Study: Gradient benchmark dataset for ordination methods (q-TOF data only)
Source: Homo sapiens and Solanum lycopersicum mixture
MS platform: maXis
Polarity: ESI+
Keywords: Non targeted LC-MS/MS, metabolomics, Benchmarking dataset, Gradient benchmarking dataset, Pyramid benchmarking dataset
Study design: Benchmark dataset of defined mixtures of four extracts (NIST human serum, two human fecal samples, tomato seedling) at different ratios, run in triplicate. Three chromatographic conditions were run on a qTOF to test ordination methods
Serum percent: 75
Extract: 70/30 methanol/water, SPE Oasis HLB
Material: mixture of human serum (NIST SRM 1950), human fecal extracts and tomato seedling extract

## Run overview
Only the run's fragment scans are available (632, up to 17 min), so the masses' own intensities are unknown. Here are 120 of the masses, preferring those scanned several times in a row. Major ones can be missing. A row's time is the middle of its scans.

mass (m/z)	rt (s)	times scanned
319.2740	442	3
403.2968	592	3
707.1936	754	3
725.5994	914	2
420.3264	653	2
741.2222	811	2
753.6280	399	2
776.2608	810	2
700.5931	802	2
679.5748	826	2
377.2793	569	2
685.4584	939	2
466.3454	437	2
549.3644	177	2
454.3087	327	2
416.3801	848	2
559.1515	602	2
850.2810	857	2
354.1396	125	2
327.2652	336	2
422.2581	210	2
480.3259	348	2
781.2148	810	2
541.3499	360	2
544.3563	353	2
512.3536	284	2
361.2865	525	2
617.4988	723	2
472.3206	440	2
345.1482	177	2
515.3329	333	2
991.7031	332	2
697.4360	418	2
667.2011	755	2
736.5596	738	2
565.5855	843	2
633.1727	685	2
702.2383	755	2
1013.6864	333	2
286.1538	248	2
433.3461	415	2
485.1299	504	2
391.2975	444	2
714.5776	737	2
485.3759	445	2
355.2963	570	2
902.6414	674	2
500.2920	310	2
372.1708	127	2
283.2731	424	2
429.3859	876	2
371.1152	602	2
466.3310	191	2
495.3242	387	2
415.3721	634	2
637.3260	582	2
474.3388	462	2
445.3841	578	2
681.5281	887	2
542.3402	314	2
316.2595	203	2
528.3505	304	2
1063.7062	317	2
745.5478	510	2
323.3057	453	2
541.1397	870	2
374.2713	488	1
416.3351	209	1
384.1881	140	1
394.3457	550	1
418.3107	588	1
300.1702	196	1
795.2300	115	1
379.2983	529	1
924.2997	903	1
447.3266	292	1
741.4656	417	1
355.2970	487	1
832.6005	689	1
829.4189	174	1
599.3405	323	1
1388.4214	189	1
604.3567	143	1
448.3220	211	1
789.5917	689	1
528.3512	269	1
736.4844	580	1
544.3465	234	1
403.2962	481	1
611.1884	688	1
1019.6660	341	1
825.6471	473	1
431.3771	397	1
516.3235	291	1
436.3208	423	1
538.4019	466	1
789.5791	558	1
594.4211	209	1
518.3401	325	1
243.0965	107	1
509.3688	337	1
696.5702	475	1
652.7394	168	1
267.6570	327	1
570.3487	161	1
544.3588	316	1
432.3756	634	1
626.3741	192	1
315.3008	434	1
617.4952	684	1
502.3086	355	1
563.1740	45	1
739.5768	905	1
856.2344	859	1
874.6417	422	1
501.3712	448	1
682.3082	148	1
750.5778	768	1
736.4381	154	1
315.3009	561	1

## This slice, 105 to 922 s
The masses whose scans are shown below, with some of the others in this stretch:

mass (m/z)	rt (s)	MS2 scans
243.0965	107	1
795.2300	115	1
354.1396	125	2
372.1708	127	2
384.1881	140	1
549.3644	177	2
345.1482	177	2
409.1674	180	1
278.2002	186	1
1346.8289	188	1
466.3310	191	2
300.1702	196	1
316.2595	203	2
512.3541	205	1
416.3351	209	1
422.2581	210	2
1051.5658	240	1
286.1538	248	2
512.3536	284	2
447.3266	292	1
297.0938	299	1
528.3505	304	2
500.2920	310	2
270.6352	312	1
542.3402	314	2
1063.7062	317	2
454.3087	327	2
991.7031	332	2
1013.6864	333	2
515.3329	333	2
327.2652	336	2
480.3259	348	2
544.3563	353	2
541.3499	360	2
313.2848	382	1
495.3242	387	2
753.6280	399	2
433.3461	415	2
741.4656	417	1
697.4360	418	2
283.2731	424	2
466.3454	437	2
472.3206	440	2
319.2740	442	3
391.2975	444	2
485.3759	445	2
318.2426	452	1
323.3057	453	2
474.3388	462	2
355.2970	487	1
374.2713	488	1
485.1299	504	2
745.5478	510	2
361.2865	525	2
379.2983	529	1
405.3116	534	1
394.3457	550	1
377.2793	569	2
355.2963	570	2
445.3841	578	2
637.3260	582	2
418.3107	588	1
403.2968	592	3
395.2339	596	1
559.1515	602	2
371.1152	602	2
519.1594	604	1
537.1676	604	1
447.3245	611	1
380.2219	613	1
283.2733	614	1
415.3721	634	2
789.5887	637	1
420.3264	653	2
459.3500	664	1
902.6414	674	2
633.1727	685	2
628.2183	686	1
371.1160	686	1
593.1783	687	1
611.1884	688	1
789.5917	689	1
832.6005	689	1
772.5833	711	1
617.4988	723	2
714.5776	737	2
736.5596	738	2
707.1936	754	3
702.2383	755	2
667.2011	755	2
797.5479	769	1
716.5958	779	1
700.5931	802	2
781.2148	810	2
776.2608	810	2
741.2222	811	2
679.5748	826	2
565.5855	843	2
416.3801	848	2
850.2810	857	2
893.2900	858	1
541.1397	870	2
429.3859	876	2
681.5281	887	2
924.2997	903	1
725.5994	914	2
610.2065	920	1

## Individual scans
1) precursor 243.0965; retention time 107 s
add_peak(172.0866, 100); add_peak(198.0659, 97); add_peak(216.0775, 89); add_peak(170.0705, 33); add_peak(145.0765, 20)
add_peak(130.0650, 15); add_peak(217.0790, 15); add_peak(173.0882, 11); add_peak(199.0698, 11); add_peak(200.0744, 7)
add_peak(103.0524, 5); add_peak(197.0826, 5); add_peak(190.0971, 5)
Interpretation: Likely formula C11H10N6O ([M+H]+, ion C11H11N6O+).
Assigned peaks:
145.0765: C9H9N2+
170.0705: C10H8N3+
172.0866: C10H10N3+

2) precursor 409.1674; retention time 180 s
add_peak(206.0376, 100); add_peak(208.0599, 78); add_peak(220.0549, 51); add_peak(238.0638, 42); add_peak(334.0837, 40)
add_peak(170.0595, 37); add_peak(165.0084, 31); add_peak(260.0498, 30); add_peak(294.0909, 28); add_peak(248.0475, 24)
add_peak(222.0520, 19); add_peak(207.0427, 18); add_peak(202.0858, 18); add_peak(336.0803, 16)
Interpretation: Reads as metal adduct ion.

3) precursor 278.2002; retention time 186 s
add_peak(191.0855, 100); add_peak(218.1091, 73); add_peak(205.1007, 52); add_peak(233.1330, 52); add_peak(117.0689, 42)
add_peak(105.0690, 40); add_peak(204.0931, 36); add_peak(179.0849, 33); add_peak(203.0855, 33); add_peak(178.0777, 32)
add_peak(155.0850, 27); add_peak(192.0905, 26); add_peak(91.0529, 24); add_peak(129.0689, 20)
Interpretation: Probably not a sample metabolite as such: calcium adduct ion, CaC12H32NO3+.

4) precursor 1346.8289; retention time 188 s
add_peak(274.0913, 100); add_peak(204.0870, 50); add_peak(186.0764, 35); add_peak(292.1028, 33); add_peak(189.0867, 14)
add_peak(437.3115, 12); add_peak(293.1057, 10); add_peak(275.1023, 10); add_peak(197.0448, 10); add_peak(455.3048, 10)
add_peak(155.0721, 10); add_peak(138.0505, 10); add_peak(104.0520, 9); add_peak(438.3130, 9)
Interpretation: Ion formula probably C68H120N3O23+.
Assigned peaks:
186.0764: C8H12NO4+
189.0867: C7H13N2O4+
197.0448: C9H9O5+
204.0870: C8H14NO5+
274.0913: C11H16NO7+
275.1023: C14H15N2O4+
292.1028: C11H18NO8+

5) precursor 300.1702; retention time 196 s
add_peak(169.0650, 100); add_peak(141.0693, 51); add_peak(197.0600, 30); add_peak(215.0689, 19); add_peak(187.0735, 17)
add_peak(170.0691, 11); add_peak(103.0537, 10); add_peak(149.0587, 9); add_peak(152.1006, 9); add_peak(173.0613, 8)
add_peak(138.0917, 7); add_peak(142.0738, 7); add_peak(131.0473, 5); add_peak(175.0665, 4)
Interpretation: Ion formula probably C20H23NNa+. Another ion of the same compound would help confirm this. Some main peaks are unassigned, so the spectrum may be mixed.

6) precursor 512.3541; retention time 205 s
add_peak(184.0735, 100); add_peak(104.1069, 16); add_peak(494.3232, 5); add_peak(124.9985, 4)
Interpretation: Ion formula probably C25H55NO5PS+.
Assigned peaks:
104.1069: C5H14NO+
124.9985: C2H6O4P+

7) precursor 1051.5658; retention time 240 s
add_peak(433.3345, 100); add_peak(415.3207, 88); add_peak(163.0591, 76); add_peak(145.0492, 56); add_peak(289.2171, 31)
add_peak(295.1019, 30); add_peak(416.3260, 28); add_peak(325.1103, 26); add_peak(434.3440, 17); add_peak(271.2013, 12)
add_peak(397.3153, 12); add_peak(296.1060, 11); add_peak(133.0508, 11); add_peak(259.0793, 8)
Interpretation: [M+NH4]+ of C50H83NO21; a weak lead is Tomatine, CC1CCC2(NC1)OC1CC3C4CCC5CC(OC6OC(CO)C(OC7OC(CO)C(O)C(OC8OCC(O)C(O)C8O)C7OC7OC(CO)C(O)C(O)C7O)C(O)C6O)CCC5(C)C4CCC3(C)C1C2C or something close to it.
Assigned peaks:
133.0508: C5H9O4+
145.0492: C6H9O4+
163.0591: C6H11O5+
271.2013: C14H27N2O3+
289.2171: C19H29O2+
295.1019: C11H19O9+

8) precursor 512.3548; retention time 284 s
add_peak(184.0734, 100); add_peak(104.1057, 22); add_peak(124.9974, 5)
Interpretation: Ion formula probably C25H55NO5PS+.
Assigned peaks:
104.1057: C5H14NO+

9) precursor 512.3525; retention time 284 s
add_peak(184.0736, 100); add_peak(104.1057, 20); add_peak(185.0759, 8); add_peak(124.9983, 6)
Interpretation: Ion formula probably C25H55NO5PS+.
Assigned peaks:
104.1057: C5H14NO+
124.9983: C2H6O4P+

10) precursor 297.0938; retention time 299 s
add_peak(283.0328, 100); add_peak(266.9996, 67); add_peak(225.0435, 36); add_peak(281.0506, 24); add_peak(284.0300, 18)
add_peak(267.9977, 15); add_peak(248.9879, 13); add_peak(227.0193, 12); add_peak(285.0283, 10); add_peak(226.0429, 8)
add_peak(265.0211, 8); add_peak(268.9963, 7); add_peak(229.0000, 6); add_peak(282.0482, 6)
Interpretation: Reads as siloxane background ion.

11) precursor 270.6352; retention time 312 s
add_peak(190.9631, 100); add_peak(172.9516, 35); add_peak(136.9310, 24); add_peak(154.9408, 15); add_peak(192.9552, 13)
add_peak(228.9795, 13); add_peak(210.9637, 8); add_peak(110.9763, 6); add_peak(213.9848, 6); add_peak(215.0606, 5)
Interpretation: Reads as inorganic or metal-containing ion.

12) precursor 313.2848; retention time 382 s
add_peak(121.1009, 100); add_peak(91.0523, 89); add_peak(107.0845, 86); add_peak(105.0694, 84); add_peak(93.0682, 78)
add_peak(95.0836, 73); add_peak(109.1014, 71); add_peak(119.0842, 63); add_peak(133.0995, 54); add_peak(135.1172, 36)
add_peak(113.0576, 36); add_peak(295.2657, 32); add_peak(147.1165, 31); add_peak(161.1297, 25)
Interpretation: Ion formula probably C23H37+.
Assigned peaks:
91.0523: C7H7+
93.0682: C7H9+
95.0836: C7H11+
105.0694: C8H9+
107.0845: C8H11+
109.1014: C8H13+
119.0842: C9H11+
121.1009: C9H13+
133.0995: C10H13+
135.1172: C10H15+
147.1165: C11H15+

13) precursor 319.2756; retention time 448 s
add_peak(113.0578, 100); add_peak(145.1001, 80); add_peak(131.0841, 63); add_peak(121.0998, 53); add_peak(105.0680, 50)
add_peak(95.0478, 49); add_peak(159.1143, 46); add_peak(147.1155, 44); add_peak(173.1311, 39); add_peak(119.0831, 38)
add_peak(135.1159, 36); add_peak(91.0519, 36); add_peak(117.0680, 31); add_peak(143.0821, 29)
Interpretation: Ion formula probably C20H40K+. Another ion of the same compound would help confirm this. Some main peaks are unassigned, so the spectrum may be mixed.

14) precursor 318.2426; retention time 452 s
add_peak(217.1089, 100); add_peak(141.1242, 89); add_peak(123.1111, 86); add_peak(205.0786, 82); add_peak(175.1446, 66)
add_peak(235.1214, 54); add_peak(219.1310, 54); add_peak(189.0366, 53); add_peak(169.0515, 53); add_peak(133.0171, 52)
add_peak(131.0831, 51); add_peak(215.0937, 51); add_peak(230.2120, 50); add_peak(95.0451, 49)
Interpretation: Ion formula probably C20H32NO2+. Some main peaks are unassigned, so the spectrum may be mixed.

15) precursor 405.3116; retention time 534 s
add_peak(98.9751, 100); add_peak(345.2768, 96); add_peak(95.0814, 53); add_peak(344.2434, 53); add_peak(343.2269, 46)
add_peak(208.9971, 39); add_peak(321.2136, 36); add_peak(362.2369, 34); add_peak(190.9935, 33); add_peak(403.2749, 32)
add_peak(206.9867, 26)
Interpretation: Ion formula probably C27H42NaO+. Another ion of the same compound would help confirm this.

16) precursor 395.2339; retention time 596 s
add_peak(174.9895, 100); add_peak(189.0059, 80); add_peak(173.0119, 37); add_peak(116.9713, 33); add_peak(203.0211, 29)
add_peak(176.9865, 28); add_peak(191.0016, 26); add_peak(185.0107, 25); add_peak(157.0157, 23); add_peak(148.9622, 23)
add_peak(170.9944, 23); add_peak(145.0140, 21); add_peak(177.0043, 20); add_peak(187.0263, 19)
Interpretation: Probably not a sample metabolite as such: calcium adduct ion, CaC15H37N3O6+.

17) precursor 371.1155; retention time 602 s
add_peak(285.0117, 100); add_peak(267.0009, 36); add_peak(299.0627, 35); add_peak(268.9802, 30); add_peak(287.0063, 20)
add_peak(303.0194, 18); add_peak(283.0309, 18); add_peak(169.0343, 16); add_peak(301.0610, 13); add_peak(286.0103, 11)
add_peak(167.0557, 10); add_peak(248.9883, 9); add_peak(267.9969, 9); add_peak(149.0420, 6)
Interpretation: Reads as siloxane background ion.

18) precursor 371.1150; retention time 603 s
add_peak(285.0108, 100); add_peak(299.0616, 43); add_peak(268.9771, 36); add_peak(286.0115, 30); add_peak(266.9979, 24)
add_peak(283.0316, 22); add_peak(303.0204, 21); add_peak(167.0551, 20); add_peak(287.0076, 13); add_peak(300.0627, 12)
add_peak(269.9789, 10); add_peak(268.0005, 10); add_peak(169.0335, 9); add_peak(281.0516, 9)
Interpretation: Reads as siloxane background ion.

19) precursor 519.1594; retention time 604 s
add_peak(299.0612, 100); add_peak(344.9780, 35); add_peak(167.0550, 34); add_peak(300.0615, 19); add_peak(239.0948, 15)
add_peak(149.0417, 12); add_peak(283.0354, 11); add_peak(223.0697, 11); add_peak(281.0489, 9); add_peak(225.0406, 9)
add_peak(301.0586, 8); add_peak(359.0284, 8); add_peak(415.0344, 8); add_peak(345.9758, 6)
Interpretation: Reads as siloxane background ion.

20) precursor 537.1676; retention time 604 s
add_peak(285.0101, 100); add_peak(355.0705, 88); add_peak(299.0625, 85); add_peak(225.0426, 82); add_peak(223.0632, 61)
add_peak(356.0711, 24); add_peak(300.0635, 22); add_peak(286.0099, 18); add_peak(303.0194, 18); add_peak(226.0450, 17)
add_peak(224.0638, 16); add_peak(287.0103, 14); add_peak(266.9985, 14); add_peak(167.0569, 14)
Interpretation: Reads as siloxane background ion.

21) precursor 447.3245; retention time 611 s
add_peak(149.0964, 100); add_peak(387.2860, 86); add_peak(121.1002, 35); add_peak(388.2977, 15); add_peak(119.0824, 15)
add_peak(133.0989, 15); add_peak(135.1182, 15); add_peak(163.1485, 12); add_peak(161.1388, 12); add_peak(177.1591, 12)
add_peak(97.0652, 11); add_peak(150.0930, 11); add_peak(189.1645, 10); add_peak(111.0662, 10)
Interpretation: Ion formula probably C29H44NaO2+. Another ion of the same compound would help confirm this.
Assigned peaks:
97.0652: C6H9O+
135.1182: C10H15+
149.0964: C10H13O+
163.1485: C12H19+
189.1645: C14H21+

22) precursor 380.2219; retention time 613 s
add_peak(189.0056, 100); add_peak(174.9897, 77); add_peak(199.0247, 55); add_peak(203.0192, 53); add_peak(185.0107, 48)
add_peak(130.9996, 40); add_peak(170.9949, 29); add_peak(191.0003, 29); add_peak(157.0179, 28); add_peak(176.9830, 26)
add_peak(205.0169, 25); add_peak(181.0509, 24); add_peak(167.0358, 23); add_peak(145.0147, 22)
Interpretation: Reads as metal adduct ion.

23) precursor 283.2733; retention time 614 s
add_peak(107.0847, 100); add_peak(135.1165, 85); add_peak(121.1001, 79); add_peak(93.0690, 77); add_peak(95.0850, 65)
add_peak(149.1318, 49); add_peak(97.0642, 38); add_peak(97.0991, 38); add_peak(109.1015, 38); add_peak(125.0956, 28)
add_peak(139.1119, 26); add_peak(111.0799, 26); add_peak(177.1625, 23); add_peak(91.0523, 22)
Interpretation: Ion formula probably C17H35N2O+. The call may need more than this one scan.
Assigned peaks:
91.0523: C7H7+
93.0690: C7H9+
95.0850: C7H11+
97.0642: C6H9O+
107.0847: C8H11+
109.1015: C8H13+
111.0799: C7H11O+
121.1001: C9H13+
125.0956: C8H13O+
135.1165: C10H15+
139.1119: C9H15O+
149.1318: C11H17+

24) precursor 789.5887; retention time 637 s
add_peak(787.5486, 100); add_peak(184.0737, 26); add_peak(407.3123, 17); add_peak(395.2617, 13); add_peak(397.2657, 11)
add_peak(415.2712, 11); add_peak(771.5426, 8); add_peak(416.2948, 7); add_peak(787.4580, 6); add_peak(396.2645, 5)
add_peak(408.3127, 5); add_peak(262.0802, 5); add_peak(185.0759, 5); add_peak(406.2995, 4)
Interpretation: Ion formula probably C46H82N2O6P+.

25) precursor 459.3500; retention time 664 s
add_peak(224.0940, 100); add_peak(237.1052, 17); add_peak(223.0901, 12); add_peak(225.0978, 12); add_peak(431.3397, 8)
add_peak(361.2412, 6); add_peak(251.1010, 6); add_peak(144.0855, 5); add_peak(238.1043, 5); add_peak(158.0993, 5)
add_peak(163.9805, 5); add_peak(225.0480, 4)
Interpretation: Ion formula probably C29H47O4+. This scan alone may not settle the call. Some main peaks are unassigned, so the spectrum may be mixed.

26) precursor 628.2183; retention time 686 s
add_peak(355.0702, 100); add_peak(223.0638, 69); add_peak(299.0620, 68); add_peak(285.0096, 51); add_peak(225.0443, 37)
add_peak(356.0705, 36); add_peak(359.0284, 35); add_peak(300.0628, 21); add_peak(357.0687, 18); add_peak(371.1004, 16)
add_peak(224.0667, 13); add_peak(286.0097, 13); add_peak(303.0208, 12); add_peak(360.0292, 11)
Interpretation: Reads as siloxane background ion.

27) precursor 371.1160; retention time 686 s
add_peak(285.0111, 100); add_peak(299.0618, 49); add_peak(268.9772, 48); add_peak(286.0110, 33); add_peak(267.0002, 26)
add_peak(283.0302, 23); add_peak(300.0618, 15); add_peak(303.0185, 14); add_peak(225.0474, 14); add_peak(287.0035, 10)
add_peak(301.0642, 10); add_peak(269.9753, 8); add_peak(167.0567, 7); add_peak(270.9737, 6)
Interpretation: Reads as siloxane background ion.

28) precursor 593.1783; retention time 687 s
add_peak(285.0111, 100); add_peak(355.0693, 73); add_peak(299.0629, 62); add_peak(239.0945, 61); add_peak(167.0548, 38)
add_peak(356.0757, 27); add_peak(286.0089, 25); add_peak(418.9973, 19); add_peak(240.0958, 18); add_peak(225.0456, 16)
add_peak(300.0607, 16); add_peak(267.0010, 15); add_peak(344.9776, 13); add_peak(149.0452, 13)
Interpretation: Reads as siloxane background ion.

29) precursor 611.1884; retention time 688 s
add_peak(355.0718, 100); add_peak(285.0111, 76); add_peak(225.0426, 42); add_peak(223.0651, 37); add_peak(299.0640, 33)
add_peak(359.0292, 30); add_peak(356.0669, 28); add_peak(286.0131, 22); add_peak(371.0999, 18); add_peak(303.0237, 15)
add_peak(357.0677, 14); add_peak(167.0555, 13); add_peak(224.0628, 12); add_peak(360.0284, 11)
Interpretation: Reads as siloxane background ion.

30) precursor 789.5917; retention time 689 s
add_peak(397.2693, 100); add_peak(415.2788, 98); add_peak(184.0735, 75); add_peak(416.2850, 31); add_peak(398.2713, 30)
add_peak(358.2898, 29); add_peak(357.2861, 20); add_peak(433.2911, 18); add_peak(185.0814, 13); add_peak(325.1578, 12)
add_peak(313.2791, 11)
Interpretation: Ion formula probably C46H82N2O6P+. This scan alone may not settle the call.

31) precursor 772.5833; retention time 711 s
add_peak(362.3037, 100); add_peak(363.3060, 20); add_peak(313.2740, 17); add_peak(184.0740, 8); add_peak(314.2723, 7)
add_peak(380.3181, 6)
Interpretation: Ion formula probably C43H83NO8P+. This scan alone may not settle the call.
Assigned peaks:
313.2740: C19H37O3+
362.3037: C23H40NO2+
380.3181: C23H42NO3+
Possible structures for C43H82NO8P [M+H]+ (probability):
CCCCCC=CCC=CCCCCCCCCCCCC(=O)NCCOP(=O)(O)OCC(O)COC(=O)CCCCCCCCCCCCCCC, p=15%
CCCCCC=CCC=CCCCCCCCCCC(=O)NCCOP(=O)(O)OCC(O)COC(=O)CCCCCCCCCCCCCCCCC, p=5%
CCCCCC=CCC=CCCCCCCCC(=O)NCCOP(=O)(O)OCC(O)COC(=O)CCCCCCCCCCCCCCCCCCC, p=3%
not listed, p=77%

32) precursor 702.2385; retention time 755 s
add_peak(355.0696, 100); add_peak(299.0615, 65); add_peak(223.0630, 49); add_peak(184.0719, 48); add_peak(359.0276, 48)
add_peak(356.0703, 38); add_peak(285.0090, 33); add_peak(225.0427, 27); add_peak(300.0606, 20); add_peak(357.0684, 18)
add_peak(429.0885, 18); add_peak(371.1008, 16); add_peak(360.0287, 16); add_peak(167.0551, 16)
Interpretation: Reads as siloxane background ion.

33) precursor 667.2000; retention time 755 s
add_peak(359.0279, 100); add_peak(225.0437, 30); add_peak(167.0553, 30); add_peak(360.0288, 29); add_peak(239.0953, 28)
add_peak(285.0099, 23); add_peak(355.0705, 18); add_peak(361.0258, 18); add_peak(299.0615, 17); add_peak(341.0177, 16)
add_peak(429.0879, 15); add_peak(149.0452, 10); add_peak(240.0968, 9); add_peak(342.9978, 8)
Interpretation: Reads as siloxane background ion.

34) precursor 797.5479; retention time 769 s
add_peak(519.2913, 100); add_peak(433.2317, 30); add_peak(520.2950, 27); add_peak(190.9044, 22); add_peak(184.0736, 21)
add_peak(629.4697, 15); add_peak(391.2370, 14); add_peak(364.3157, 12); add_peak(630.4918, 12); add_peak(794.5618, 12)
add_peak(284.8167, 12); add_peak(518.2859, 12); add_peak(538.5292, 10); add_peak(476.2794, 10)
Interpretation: Ion formula probably C41H79N2NaO9P+. The call may need more than this one scan.

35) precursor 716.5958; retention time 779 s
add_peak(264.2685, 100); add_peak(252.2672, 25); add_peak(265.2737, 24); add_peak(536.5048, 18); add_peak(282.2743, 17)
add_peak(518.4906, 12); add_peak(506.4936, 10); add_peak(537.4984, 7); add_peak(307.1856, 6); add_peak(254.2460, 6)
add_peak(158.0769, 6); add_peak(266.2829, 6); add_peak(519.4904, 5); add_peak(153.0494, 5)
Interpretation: Tentatively the lipid CerP 41:1;O2 (C41H82NO6P, [M+H]+).
Assigned peaks:
252.2672: C17H34N+
254.2460: C16H32NO+
264.2685: C18H34N+
266.2829: C18H36N+
506.4936: C33H64NO2+
518.4906: C34H64NO2+
536.5048: C34H66NO3+
537.4984: C38H65O+

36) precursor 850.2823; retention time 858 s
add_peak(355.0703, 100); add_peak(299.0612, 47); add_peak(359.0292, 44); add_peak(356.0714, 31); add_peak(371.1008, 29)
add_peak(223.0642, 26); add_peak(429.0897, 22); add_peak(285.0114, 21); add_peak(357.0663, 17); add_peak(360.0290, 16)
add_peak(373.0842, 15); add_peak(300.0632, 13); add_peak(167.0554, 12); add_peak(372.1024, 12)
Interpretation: Reads as siloxane background ion.

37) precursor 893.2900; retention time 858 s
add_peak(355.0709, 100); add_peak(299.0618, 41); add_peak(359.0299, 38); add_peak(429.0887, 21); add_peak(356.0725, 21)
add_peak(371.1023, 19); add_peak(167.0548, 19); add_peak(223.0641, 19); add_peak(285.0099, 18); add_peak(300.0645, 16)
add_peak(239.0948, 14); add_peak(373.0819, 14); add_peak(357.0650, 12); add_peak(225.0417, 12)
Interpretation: Reads as siloxane background ion.

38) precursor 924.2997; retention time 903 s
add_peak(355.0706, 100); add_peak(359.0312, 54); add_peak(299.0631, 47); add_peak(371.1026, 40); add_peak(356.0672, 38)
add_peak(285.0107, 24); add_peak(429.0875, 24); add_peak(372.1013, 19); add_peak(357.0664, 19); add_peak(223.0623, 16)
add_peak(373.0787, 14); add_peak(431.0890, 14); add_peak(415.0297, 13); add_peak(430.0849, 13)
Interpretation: Reads as siloxane background ion.

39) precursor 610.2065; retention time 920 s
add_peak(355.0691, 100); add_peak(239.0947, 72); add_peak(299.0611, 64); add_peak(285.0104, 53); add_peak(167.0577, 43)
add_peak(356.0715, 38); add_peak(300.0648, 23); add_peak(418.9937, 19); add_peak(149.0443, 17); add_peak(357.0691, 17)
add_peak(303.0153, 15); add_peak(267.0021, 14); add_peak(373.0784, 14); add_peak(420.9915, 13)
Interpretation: Reads as siloxane background ion.

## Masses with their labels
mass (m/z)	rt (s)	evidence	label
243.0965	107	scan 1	probably C11H10N6O [M+H]+
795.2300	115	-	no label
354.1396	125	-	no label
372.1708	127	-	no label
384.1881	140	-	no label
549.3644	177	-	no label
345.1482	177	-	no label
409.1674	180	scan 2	probably a metal adduct ion
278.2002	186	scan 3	probably a calcium adduct ion
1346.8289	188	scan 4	tentatively C68H120N3O23+
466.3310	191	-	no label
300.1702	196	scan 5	tentatively C20H23NNa+ (the spectrum may be mixed)
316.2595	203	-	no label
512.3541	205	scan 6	tentatively C25H55NO5PS+
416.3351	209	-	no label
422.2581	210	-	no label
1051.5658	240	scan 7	tentatively Tomatine or an isomer, C50H83NO21 [M+NH4]+
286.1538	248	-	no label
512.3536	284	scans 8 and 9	tentatively C25H55NO5PS+
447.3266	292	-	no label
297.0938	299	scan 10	probably a siloxane background ion
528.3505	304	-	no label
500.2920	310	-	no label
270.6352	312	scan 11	probably an inorganic or metal-containing ion
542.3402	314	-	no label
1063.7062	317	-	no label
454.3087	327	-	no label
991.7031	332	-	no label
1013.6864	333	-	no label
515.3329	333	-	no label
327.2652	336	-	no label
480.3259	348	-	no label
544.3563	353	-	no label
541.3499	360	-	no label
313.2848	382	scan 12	tentatively C23H37+
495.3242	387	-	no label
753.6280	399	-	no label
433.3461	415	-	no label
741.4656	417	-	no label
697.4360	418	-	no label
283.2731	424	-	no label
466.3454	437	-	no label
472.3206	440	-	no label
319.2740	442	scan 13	tentatively C20H40K+ (the spectrum may be mixed)
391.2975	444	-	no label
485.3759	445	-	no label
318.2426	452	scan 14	tentatively C20H32NO2+ (the spectrum may be mixed)
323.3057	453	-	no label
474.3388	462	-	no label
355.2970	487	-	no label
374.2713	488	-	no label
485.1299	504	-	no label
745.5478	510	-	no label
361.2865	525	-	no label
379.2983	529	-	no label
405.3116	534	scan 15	tentatively C27H42NaO+
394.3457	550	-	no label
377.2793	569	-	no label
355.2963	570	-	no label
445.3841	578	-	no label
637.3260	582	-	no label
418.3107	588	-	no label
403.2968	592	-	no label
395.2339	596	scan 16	probably a calcium adduct ion
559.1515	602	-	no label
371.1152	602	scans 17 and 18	probably a siloxane background ion
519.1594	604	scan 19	probably a siloxane background ion
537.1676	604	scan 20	probably a siloxane background ion
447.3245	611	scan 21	tentatively C29H44NaO2+
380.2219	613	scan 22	probably a metal adduct ion
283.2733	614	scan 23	tentatively C17H35N2O+
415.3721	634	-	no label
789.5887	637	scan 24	tentatively C46H82N2O6P+
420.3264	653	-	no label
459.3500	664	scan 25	tentatively C29H47O4+ (the spectrum may be mixed)
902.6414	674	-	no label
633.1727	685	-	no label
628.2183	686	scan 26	probably a siloxane background ion
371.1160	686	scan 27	probably a siloxane background ion
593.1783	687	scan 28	probably a siloxane background ion
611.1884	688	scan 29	probably a siloxane background ion
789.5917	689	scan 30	tentatively C46H82N2O6P+
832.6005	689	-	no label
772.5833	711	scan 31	tentatively C43H83NO8P+
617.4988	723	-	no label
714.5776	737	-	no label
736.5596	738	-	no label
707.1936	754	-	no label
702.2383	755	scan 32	probably a siloxane background ion
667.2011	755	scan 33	probably a siloxane background ion
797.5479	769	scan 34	tentatively C41H79N2NaO9P+
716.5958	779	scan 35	tentatively CerP 41:1;O2, C41H82NO6P [M+H]+
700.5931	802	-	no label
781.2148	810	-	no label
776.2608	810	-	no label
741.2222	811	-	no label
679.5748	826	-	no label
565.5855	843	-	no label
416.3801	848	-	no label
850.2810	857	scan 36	probably a siloxane background ion
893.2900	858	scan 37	probably a siloxane background ion
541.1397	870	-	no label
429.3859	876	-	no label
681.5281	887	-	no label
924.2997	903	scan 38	probably a siloxane background ion
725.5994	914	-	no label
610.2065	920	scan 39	probably a siloxane background ion